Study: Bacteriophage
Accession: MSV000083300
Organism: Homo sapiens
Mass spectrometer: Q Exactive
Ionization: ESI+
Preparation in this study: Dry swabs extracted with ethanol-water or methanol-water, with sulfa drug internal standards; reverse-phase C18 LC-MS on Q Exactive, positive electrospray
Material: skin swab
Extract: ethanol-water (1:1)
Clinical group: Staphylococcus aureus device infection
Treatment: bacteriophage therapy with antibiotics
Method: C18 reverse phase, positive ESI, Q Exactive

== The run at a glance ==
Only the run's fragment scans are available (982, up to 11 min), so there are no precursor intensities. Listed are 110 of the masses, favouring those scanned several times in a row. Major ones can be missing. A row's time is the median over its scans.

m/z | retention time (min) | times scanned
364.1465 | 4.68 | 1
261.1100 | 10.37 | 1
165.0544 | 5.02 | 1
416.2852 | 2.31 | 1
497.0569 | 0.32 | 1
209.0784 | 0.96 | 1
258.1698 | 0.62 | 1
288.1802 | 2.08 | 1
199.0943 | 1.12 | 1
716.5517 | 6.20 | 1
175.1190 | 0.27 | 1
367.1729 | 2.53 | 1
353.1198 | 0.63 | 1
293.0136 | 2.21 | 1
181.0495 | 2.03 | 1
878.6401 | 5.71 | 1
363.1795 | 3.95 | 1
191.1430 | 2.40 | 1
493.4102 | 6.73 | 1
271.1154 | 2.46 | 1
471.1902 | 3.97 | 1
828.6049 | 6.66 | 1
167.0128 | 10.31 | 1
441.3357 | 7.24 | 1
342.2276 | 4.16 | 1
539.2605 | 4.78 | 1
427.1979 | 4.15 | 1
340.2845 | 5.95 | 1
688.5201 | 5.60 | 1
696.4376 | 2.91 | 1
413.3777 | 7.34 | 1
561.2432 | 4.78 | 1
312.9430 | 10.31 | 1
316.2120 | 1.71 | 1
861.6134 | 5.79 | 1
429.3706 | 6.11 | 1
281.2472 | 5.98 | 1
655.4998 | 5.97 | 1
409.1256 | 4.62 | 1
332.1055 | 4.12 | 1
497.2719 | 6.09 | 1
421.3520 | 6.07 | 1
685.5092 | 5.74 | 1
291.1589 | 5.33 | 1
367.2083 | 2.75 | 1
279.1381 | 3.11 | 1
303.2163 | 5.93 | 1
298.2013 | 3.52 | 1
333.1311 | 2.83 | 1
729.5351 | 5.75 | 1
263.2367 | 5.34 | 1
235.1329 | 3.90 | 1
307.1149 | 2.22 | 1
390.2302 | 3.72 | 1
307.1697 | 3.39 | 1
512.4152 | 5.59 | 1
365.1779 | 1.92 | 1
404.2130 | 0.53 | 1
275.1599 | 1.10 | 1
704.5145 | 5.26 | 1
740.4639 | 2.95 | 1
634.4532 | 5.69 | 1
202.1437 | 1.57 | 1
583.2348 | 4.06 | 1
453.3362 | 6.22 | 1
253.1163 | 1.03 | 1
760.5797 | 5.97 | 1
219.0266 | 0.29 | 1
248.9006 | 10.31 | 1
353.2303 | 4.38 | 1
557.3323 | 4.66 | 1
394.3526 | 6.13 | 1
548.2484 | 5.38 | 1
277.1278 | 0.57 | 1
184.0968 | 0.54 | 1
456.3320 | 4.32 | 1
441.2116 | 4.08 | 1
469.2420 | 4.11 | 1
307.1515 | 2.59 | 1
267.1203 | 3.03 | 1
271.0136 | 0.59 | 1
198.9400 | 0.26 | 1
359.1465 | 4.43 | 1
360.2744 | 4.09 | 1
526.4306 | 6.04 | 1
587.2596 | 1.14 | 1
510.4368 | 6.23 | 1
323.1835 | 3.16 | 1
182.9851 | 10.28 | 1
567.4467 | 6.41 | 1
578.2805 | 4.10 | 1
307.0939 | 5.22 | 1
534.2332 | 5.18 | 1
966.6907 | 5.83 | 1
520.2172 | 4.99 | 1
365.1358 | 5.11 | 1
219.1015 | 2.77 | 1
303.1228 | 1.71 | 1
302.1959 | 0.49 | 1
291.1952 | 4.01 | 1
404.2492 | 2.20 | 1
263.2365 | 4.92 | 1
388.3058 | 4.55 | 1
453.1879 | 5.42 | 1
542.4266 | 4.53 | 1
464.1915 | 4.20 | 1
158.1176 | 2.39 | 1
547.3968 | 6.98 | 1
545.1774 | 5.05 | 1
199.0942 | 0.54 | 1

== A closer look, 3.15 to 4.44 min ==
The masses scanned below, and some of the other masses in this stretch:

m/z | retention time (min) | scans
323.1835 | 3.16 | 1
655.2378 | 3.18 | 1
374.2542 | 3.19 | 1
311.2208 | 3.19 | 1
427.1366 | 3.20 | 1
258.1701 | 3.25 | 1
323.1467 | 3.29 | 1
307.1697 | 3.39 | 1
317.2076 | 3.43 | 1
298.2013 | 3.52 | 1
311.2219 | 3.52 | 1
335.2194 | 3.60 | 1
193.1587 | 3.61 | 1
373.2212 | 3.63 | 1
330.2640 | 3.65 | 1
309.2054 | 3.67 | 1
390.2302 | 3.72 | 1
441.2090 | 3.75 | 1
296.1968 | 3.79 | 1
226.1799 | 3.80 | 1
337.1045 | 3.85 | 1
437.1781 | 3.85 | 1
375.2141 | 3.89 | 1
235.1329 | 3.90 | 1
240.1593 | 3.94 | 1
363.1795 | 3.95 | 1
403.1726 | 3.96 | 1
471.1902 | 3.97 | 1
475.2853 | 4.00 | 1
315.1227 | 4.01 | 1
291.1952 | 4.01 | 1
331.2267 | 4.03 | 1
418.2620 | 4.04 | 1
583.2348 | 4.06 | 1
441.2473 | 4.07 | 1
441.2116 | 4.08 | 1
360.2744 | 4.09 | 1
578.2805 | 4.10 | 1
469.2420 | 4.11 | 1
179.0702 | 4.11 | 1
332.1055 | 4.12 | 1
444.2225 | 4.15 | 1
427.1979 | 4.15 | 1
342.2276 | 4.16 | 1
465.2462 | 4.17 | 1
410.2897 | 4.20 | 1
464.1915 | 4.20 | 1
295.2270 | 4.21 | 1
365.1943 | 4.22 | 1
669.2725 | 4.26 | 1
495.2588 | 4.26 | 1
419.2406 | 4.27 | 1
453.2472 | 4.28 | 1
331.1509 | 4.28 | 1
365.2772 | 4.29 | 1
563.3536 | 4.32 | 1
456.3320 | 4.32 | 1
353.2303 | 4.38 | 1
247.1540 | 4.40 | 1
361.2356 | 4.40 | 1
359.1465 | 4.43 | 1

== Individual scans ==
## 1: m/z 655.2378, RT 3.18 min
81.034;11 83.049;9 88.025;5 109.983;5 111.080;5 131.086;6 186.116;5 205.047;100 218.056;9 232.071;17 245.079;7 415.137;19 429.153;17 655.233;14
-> Ion C32H40NaO13+, likely [M+Na]+ of C32H40O13; structure open. Estimated probability 0.95.
Assigned peaks:
- 655.233: precursor
- 415.137: C20H24NaO8+
- 245.079: C12H14NaO4+
- 232.071: C11H13NaO4+•
- 205.047: C9H10NaO4+
- 131.086: C10H11+
- 111.080: C7H11O+
- 83.049: C5H7O+
- 81.034: C5H5O+
Possible structures for C32H40O13 [M+Na]+ (probability):
- COc1cc(C(O)C(CO)Oc2c(OC)cc(C(O)C(CO)Oc3c(OC)cc(C=CCO)cc3OC)cc2OC)ccc1O (in silico), p=8%
- COc1cc(C(O)C(CO)Oc2c(OC)cc(C=CCO)cc2OC)ccc1OC(CO)C(O)c1cc(OC)c(O)c(OC)c1 (in silico), p=3%
- not listed, p=89%

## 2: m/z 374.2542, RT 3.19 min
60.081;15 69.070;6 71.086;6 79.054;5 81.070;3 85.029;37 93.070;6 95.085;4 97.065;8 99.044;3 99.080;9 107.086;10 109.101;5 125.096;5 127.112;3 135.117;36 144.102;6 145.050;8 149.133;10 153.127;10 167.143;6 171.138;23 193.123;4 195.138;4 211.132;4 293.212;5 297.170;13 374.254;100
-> [M+H]+ of CAR 12:1;O2, C19H35NO6 (rule-based lipid annotation).
Assigned peaks:
- 374.254: precursor
- 297.170: C16H25O5+
- 293.212: C18H29O3+
- 211.132: C12H19O3+
- 195.138: C12H19O2+
- 193.123: C12H17O2+
- 171.138: C10H19O2+
- 167.143: C11H19O+
- 153.127: C10H17O+
- 149.133: C11H17+
- 145.050: C6H9O4+
- 144.102: C7H14NO2+
- 135.117: C10H15+
- 127.112: C8H15O+
- 125.096: C8H13O+
- 109.101: C8H13+
- 107.086: C8H11+
- 99.080: C6H11O+
- 99.044: C5H7O2+
- 97.065: C6H9O+
- 95.085: C7H11+
- 93.070: C7H9+
- 85.029: C4H5O2+
- 81.070: C6H9+
- 79.054: C6H7+
- 71.086: C5H11+
- 69.070: C5H9+
- 60.081: C3H10N+

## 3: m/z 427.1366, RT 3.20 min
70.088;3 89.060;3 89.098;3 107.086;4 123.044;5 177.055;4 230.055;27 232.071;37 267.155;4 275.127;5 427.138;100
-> Ion C21H24NaO8+, likely [M+Na]+ of C21H24O8; structure open. Estimated probability 0.94.
Assigned peaks:
- 427.138: precursor
- 275.127: C16H19O4+
- 232.071: C11H13NaO4+•
- 230.055: C11H11NaO4+•
- 177.055: C10H9O3+
- 123.044: C7H7O2+
- 107.086: C8H11+
- 89.060: C4H9O2+
Possible structures for C21H24O8 [M+Na]+ (probability):
- armaosigenin, COc1cc(C(O)C(CO)Oc2c(OC)cc(C=CC=O)cc2OC)ccc1O, p=6%
- COC(=O)C=Cc1ccc(OC(CO)C(O)c2ccc(O)c(OC)c2)c(OC)c1, p=4%
- not listed, p=90%

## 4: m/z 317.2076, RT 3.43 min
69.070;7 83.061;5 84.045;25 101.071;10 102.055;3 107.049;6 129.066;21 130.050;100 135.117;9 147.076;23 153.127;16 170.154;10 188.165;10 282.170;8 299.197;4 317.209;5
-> Ion C15H29N2O5+, likely [M+H]+ of C15H28N2O5; structure open. Estimated probability 1.00. Class: Carboxylic acids and derivatives.
Assigned peaks:
- 317.209: precursor
- 282.170: C15H24NO4+ (H2O + NH3 lost)
- 188.165: C10H22NO2+
- 170.154: C10H20NO+
- 153.127: C10H17O+
- 147.076: C5H11N2O3+
- 135.117: C10H15+
- 130.050: C5H8NO3+
- 129.066: C5H9N2O2+
- 107.049: C7H7O+
- 101.071: C4H9N2O+
- 84.045: C4H6NO+
- 83.061: C4H7N2+
- 69.070: C5H9+
Possible structures for C15H28N2O5 [M+H]+ (probability):
- 3-hydroxydecanoyl glutamine, CCCCCCCC(O)CC(=O)NC(CCC(N)=O)C(=O)O (in silico), p=12%
- NC(=O)CCC(NC(=O)CCCCCCCCCO)C(=O)O (in silico), p=3%
- not listed, p=85%

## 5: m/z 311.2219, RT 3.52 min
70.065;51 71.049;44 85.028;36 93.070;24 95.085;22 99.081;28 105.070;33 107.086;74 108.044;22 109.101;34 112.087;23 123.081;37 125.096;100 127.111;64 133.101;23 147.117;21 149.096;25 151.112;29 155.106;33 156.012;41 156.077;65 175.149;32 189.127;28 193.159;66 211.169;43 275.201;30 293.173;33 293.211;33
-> Mass differences fit H2O to 293.211, 2 H2O to 275.201. Fragments with one fitting formula: 155.106 C9H15O2+, 151.112 C10H15O+, 149.096 C10H13O+, 147.117 C11H15+, 133.101 C10H13+, 127.111 C8H15O+, 125.096 C8H13O+, 123.081 C8H11O+, 112.087 C5H10N3+, 109.101 C8H13+, 108.044 C6H6NO+, 107.086 C8H11+, 105.070 C8H9+, 99.081 C6H11O+, 95.085 C7H11+, 93.070 C7H9+, 85.028 C4H5O2+, 71.049 C4H7O+, 70.065 C4H8N+. No formula scored well. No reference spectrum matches.

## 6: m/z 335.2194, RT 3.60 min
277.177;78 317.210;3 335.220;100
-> Ion C18H32NaO4+, likely [M+Na]+ of C18H32O4; structure open. Estimated probability 0.96.
Assigned peaks:
- 335.220: precursor
- 317.210: C18H30NaO3+ (H2O lost)
- 277.177: C15H26NaO3+ (C3H6O lost)

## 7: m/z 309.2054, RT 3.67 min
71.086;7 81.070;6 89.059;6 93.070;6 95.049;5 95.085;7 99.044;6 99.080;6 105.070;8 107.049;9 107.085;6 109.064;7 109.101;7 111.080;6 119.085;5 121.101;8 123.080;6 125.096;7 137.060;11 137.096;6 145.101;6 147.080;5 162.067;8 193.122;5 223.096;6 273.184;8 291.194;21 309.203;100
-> Mass differences fit H2O to 291.194, 2 H2O to 273.184. Fragments with one fitting formula: 145.101 C11H13+, 123.080 C8H11O+, 121.101 C9H13+, 119.085 C9H11+, 111.080 C7H11O+, 109.101 C8H13+, 109.064 C7H9O+, 107.085 C8H11+, 107.049 C7H7O+, 105.070 C8H9+, 99.044 C5H7O2+, 95.085 C7H11+, 95.049 C6H7O+, 93.070 C7H9+, 89.059 C4H9O2+, 81.070 C6H9+, 71.086 C5H11+. No formula scored well. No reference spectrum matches.

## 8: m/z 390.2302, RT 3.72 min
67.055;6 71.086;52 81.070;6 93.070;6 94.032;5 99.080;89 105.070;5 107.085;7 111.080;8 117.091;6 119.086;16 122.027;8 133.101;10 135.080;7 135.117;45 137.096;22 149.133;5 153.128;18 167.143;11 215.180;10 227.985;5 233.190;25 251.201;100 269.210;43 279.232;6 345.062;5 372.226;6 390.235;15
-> The ion is C19H36NO5S+. Estimated probability 0.93.
Assigned peaks:
- 390.235: precursor
- 279.232: C18H31O2+
- 269.210: C16H29O3+
- 251.201: C16H27O2+
- 233.190: C16H25O+
- 215.180: C16H23+
- 167.143: C11H19O+
- 153.128: C10H17O+
- 149.133: C11H17+
- 137.096: C9H13O+
- 135.117: C10H15+
- 135.080: C9H11O+
- 133.101: C10H13+
- 122.027: C3H8NO2S+
- 119.086: C9H11+
- 117.091: C6H13O2+
- 111.080: C7H11O+
- 107.085: C8H11+
- 105.070: C8H9+
- 99.080: C6H11O+
- 94.032: C2H8NOS+
- 93.070: C7H9+
- 81.070: C6H9+
- 71.086: C5H11+
- 67.055: C5H7+

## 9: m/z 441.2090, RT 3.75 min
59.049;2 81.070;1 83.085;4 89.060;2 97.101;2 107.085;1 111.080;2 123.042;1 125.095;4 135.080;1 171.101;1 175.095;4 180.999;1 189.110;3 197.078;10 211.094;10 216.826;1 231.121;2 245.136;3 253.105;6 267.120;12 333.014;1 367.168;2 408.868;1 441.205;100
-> Fragments with one fitting formula: 171.101 C9H15O3+, 135.080 C9H11O+, 107.085 C8H11+, 97.101 C7H13+, 89.060 C4H9O2+, 83.085 C6H11+, 81.070 C6H9+, 59.049 C3H7O+. No formula scored well. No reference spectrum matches.

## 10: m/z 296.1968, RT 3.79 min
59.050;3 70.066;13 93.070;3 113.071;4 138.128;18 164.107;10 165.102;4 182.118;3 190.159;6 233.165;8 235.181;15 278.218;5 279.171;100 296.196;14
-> Ion C15H26N3O3+, likely [M+H]+ of C15H25N3O3; structure open. Estimated probability 0.73.
Assigned peaks:
- 296.196: precursor
- 279.171: C15H23N2O3+ (NH3 lost)
- 235.181: C14H23N2O+ (CH3NO2 lost)
- 233.165: C14H21N2O+ (CH5NO2 lost)
- 190.159: C13H20N+
- 164.107: C10H14NO+
- 138.128: C9H16N+
- 113.071: C5H9N2O+
- 70.066: C4H8N+

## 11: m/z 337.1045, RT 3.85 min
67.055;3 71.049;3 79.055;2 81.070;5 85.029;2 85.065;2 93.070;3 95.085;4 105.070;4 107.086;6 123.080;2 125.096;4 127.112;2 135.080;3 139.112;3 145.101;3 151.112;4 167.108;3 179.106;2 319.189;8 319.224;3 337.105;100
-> Ion formula probably C18H18NaO5+. A better scan would help confirm this. Estimated probability 0.83.
Assigned peaks:
- 337.105: precursor
- 151.112: C10H15O+
- 145.101: C11H13+
- 135.080: C9H11O+
- 125.096: C8H13O+
- 123.080: C8H11O+
- 107.086: C8H11+
- 105.070: C8H9+
- 95.085: C7H11+
- 93.070: C7H9+
- 85.065: C5H9O+
- 85.029: C4H5O2+
- 81.070: C6H9+
- 79.055: C6H7+
- 71.049: C4H7O+
- 67.055: C5H7+

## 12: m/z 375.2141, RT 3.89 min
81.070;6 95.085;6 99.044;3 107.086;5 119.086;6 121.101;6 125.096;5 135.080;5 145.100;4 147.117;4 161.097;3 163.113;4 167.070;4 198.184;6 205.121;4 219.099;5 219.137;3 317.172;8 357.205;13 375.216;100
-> Ion C20H32NaO5+, likely [M+Na]+ of C20H32O5; structure open. Estimated probability 0.95.
Assigned peaks:
- 375.216: precursor
- 357.205: C20H30NaO4+ (H2O lost)
- 317.172: C17H26NaO4+ (C3H6O lost)
- 219.137: C14H19O2+
- 219.099: C11H16NaO3+
- 167.070: C9H11O3+
- 163.113: C11H15O+
- 161.097: C11H13O+
- 147.117: C11H15+
- 135.080: C9H11O+
- 125.096: C8H13O+
- 121.101: C9H13+
- 119.086: C9H11+
- 107.086: C8H11+
- 99.044: C5H7O2+
- 95.085: C7H11+
- 81.070: C6H9+
Possible structures for C20H32O5 [M+Na]+ (probability):
- Neorustmicin D, CCC1OC(=O)C(C)C(O)C(=O)CC(C)=CC(C)C(O)C(C)=CC1C, p=22%
- Thromboxane A2, CCCCCC(O)C=CC1OC2CC(O2)C1CC=CCCCC(=O)O, p=15%
- PGI2, CCCCCC(O)C=CC1C(O)CC2OC(=CCCCC(=O)O)CC21, p=8%
- Neorustmicin C, CCC1OC(=O)C(C)C(O)C(C)=CC(=O)CC(C)C(O)C(C)=CC1C, p=8%
- not listed, p=47%

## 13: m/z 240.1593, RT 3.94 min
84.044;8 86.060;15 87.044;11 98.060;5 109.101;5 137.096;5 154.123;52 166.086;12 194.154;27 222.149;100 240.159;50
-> The ion is C13H22NO3+. Estimated probability 1.00.
Assigned peaks:
- 240.159: precursor
- 222.149: C13H20NO2+ (H2O lost)
- 194.154: C12H20NO+ (CH2O2 lost)
- 166.086: C9H12NO2+ (C4H10O lost)
- 154.123: C9H16NO+ (C4H6O2 lost)
- 137.096: C9H13O+
- 109.101: C8H13+
- 98.060: C5H8NO+
- 87.044: C4H7O2+
- 86.060: C4H8NO+
- 84.044: C4H6NO+

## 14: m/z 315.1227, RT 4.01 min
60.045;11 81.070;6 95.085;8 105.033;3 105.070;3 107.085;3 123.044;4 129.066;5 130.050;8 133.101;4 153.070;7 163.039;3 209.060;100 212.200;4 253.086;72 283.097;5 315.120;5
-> Ion C18H19O5+, likely [M+H]+ of C18H18O5; structure open. Estimated probability 0.97. Class: Benzene and substituted derivatives.
Assigned peaks:
- 315.120: precursor
- 283.097: C17H15O4+ (CH4O lost)
- 253.086: C16H13O3+ (C2H6O2 lost)
- 209.060: C14H9O2+
- 153.070: C12H9+
- 123.044: C7H7O2+
- 95.085: C7H11+
- 81.070: C6H9+
Possible structures for C18H18O5 [M+H]+ (probability):
- O=C(OCCOCCO)c1ccc(C(=O)c2ccccc2)cc1 (in silico), p=13%
- not listed, p=87%

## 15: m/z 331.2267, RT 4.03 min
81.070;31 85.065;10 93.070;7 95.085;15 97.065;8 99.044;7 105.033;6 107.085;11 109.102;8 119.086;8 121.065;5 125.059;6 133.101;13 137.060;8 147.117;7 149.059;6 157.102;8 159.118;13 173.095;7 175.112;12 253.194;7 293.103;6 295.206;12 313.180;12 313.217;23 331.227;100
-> The ion is C21H31O3+. Estimated probability 1.00.
Assigned peaks:
- 331.227: precursor
- 313.217: C21H29O2+ (H2O lost)
- 295.206: C21H27O+ (2 H2O lost)
- 253.194: C19H25+ (C2H6O3 lost)
- 175.112: C12H15O+
- 173.095: C12H13O+
- 159.118: C12H15+
- 157.102: C12H13+
- 147.117: C11H15+
- 137.060: C8H9O2+
- 133.101: C10H13+
- 125.059: C7H9O2+
- 121.065: C8H9O+
- 119.086: C9H11+
- 109.102: C8H13+
- 107.085: C8H11+
- 105.033: C7H5O+
- 99.044: C5H7O2+
- 97.065: C6H9O+
- 95.085: C7H11+
- 93.070: C7H9+
- 85.065: C5H9O+
- 81.070: C6H9+

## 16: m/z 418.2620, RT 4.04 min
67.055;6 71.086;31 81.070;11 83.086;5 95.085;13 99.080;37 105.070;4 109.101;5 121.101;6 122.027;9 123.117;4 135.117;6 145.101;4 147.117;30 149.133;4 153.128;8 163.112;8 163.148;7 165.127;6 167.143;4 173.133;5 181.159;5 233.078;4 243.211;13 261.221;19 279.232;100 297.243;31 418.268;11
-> The ion is C21H40NO5S+. Estimated probability 0.96. Class: Fatty Acyls.
Assigned peaks:
- 297.243: C18H33O3+
- 279.232: C18H31O2+
- 261.221: C18H29O+
- 243.211: C18H27+
- 181.159: C12H21O+
- 173.133: C13H17+
- 165.127: C11H17O+
- 163.148: C12H19+
- 163.112: C11H15O+
- 153.128: C10H17O+
- 147.117: C11H15+
- 135.117: C10H15+
- 123.117: C9H15+
- 122.027: C3H8NO2S+
- 121.101: C9H13+
- 109.101: C8H13+
- 105.070: C8H9+
- 99.080: C6H11O+
- 95.085: C7H11+
- 83.086: C6H11+
- 81.070: C6H9+
- 71.086: C5H11+
- 67.055: C5H7+

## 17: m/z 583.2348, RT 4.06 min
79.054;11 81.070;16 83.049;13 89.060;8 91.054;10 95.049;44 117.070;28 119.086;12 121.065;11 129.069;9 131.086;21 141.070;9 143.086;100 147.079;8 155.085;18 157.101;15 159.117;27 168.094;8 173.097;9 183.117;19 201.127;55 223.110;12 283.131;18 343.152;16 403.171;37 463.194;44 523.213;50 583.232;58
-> Mass differences fit C2H4O2 to 523.213, C6H12O6 to 403.171. Fragments with one fitting formula: 159.117 C12H15+, 157.101 C12H13+, 155.085 C12H11+, 143.086 C11H11+, 141.070 C11H9+, 131.086 C10H11+, 129.069 C10H9+, 121.065 C8H9O+, 119.086 C9H11+, 117.070 C9H9+, 95.049 C6H7O+, 91.054 C7H7+, 89.060 C4H9O2+, 83.049 C5H7O+, 81.070 C6H9+, 79.054 C6H7+. No formula scored well. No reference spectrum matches.

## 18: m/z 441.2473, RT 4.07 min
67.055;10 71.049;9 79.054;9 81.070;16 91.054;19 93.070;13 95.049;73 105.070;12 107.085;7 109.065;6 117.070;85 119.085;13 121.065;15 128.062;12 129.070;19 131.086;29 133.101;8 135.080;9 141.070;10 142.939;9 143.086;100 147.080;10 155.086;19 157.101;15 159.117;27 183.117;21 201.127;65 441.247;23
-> Level 3: related to the [M+H]+ ion of a known compound, C=CC1(C)CC(OC(=O)C(=C)C(O)CO)C(C(=C)C(=O)OC)C(O)C1C(=C)CO, with +C2H6 (+30.0470 Da). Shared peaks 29, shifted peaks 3. That gives C23H36O8 ([M+H]+). The scaffold is a hypothesis.
Assigned peaks:
- 441.247: precursor
- 201.127: C14H17O+
- 183.117: C14H15+
- 159.117: C12H15+
- 157.101: C12H13+
- 155.086: C12H11+
- 147.080: C10H11O+
- 143.086: C11H11+
- 141.070: C11H9+
- 135.080: C9H11O+
- 133.101: C10H13+
- 131.086: C10H11+
- 129.070: C10H9+
- 128.062: C10H8+•
- 121.065: C8H9O+
- 119.085: C9H11+
- 117.070: C9H9+
- 109.065: C7H9O+
- 107.085: C8H11+
- 105.070: C8H9+
- 95.049: C6H7O+
- 93.070: C7H9+
- 91.054: C7H7+
- 81.070: C6H9+
- 79.054: C6H7+
- 67.055: C5H7+

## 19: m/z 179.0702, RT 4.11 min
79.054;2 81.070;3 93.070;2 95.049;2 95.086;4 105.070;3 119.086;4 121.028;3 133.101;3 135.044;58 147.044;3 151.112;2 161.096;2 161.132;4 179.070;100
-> The ion is C10H11O3+. Estimated probability 0.99.
Assigned peaks:
- 179.070: precursor
- 147.044: C9H7O2+ (CH4O lost)
- 135.044: C8H7O2+ (C2H4O lost)
- 121.028: C7H5O2+ (C3H6O lost)
- 105.070: C8H9+ (C2H2O3 lost)
- 95.086: C7H11+ (C3O3 lost)
- 93.070: C7H9+ (C3H2O3 lost)
- 81.070: C6H9+ (C4H2O3 lost)

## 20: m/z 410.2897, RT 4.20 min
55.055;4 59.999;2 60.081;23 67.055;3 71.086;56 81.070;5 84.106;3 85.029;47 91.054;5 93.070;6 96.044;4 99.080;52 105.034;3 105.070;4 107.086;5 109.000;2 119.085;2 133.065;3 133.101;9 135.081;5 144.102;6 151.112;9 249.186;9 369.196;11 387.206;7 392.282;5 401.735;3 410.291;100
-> Level 3: CAR 16:3;O | C23H39NO5 | [M+H]+.
Assigned peaks:
- 410.291: precursor
- 249.186: C16H25O2+
- 151.112: C10H15O+
- 144.102: C7H14NO2+
- 135.081: C9H11O+
- 133.101: C10H13+
- 133.065: C9H9O+
- 119.085: C9H11+
- 107.086: C8H11+
- 105.070: C8H9+
- 105.034: C7H5O+
- 99.080: C6H11O+
- 96.044: C5H6NO+
- 93.070: C7H9+
- 91.054: C7H7+
- 85.029: C4H5O2+
- 81.070: C6H9+
- 71.086: C5H11+
- 67.055: C5H7+
- 60.081: C3H10N+
- 55.055: C4H7+

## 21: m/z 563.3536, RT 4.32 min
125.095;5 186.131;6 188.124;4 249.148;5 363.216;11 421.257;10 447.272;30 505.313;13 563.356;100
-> Ion C30H52NaO8+, likely [M+Na]+ of C30H52O8; structure open. Estimated probability 0.83.
Assigned peaks:
- 563.356: precursor
- 505.313: C27H46NaO7+ (C3H6O lost)
- 447.272: C24H40NaO6+
- 421.257: C22H38NaO6+
- 249.148: C15H21O3+
- 125.095: C8H13O+
Possible structures for C30H52O8 [M+Na]+ (probability):
- CC(C)(O)C=CCC(C)(O)C1CCC(C)(C2CCC(C3(C)CCC(C(C)(O)CC=CC(C)(C)OO)O3)O2)O1, p=24%
- not listed, p=76%

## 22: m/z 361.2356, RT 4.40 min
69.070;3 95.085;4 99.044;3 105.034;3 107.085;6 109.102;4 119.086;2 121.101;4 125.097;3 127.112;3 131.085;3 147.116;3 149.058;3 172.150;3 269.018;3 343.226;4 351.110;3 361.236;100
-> Ion formula probably C22H33O4+. A better scan would help confirm this. Estimated probability 0.66.
Assigned peaks:
- 361.236: precursor
- 343.226: C22H31O3+ (H2O lost)
- 131.085: C10H11+
- 127.112: C8H15O+
- 125.097: C8H13O+
- 121.101: C9H13+
- 119.086: C9H11+
- 109.102: C8H13+
- 107.085: C8H11+
- 105.034: C7H5O+
- 99.044: C5H7O2+
- 95.085: C7H11+
- 69.070: C5H9+

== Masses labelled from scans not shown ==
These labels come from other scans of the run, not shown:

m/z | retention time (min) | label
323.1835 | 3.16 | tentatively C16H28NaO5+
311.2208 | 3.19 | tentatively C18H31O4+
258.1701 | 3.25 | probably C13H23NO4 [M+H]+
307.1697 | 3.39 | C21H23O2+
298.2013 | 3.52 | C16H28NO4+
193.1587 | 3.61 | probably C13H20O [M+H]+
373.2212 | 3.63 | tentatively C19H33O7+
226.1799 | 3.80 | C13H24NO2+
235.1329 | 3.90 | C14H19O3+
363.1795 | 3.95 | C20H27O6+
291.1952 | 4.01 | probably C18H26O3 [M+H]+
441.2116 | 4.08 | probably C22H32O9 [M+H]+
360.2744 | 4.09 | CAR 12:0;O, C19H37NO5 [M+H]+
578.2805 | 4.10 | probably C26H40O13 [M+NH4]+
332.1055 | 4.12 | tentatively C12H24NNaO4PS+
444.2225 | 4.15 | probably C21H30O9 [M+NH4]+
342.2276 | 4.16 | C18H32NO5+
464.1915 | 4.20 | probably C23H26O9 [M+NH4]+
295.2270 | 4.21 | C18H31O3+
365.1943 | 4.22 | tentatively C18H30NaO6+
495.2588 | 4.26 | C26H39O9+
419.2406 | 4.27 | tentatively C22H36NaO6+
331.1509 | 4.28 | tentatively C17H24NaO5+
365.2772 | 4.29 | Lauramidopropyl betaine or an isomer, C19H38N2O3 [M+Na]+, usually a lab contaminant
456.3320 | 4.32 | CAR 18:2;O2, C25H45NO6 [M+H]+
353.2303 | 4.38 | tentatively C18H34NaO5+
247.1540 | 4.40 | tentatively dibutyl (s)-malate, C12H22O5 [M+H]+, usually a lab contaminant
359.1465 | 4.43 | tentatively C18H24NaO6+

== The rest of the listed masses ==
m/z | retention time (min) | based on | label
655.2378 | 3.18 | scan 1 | probably C32H40O13 [M+Na]+
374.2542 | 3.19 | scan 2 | CAR 12:1;O2, C19H35NO6 [M+H]+
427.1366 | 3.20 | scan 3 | probably C21H24O8 [M+Na]+
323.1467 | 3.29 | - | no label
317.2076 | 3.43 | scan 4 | probably C15H28N2O5 [M+H]+
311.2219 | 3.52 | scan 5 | no label
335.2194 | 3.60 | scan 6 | probably C18H32O4 [M+Na]+
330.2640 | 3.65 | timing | probably [M+NH4]+ of the molecule that gives 335.2194 (C18H32O4)
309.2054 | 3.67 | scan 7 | no label
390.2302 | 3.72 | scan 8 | C19H36NO5S+
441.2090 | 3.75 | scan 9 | no label
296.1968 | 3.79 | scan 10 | probably C15H25N3O3 [M+H]+
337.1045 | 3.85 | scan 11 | tentatively C18H18NaO5+
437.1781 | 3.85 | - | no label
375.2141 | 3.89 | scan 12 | probably C20H32O5 [M+Na]+
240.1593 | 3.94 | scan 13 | C13H22NO3+
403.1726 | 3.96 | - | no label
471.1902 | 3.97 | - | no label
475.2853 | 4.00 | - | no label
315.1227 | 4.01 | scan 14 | probably C18H18O5 [M+H]+
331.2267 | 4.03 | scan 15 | C21H31O3+
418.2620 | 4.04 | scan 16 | C21H40NO5S+
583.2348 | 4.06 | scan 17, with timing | probably [M+Na]+ of the molecule that gives 578.2805 (C26H40O13)
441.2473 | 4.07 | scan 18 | probably C23H36O8 [M+H]+
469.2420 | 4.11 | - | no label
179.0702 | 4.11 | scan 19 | C10H11O3+
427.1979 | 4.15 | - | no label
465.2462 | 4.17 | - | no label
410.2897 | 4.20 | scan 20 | CAR 16:3;O, C23H39NO5 [M+H]+
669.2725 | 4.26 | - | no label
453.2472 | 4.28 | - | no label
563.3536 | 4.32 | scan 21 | probably C30H52O8 [M+Na]+
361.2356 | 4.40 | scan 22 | tentatively C22H33O4+

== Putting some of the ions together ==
- At 3.60 min, 2 masses probably come from one molecule, C18H32O4: 335.2194 [M+Na]+ and 330.2640 [M+NH4]+.
- At 4.10 min, 2 masses probably come from one molecule, C26H40O13: 578.2805 [M+NH4]+ and 583.2348 [M+Na]+.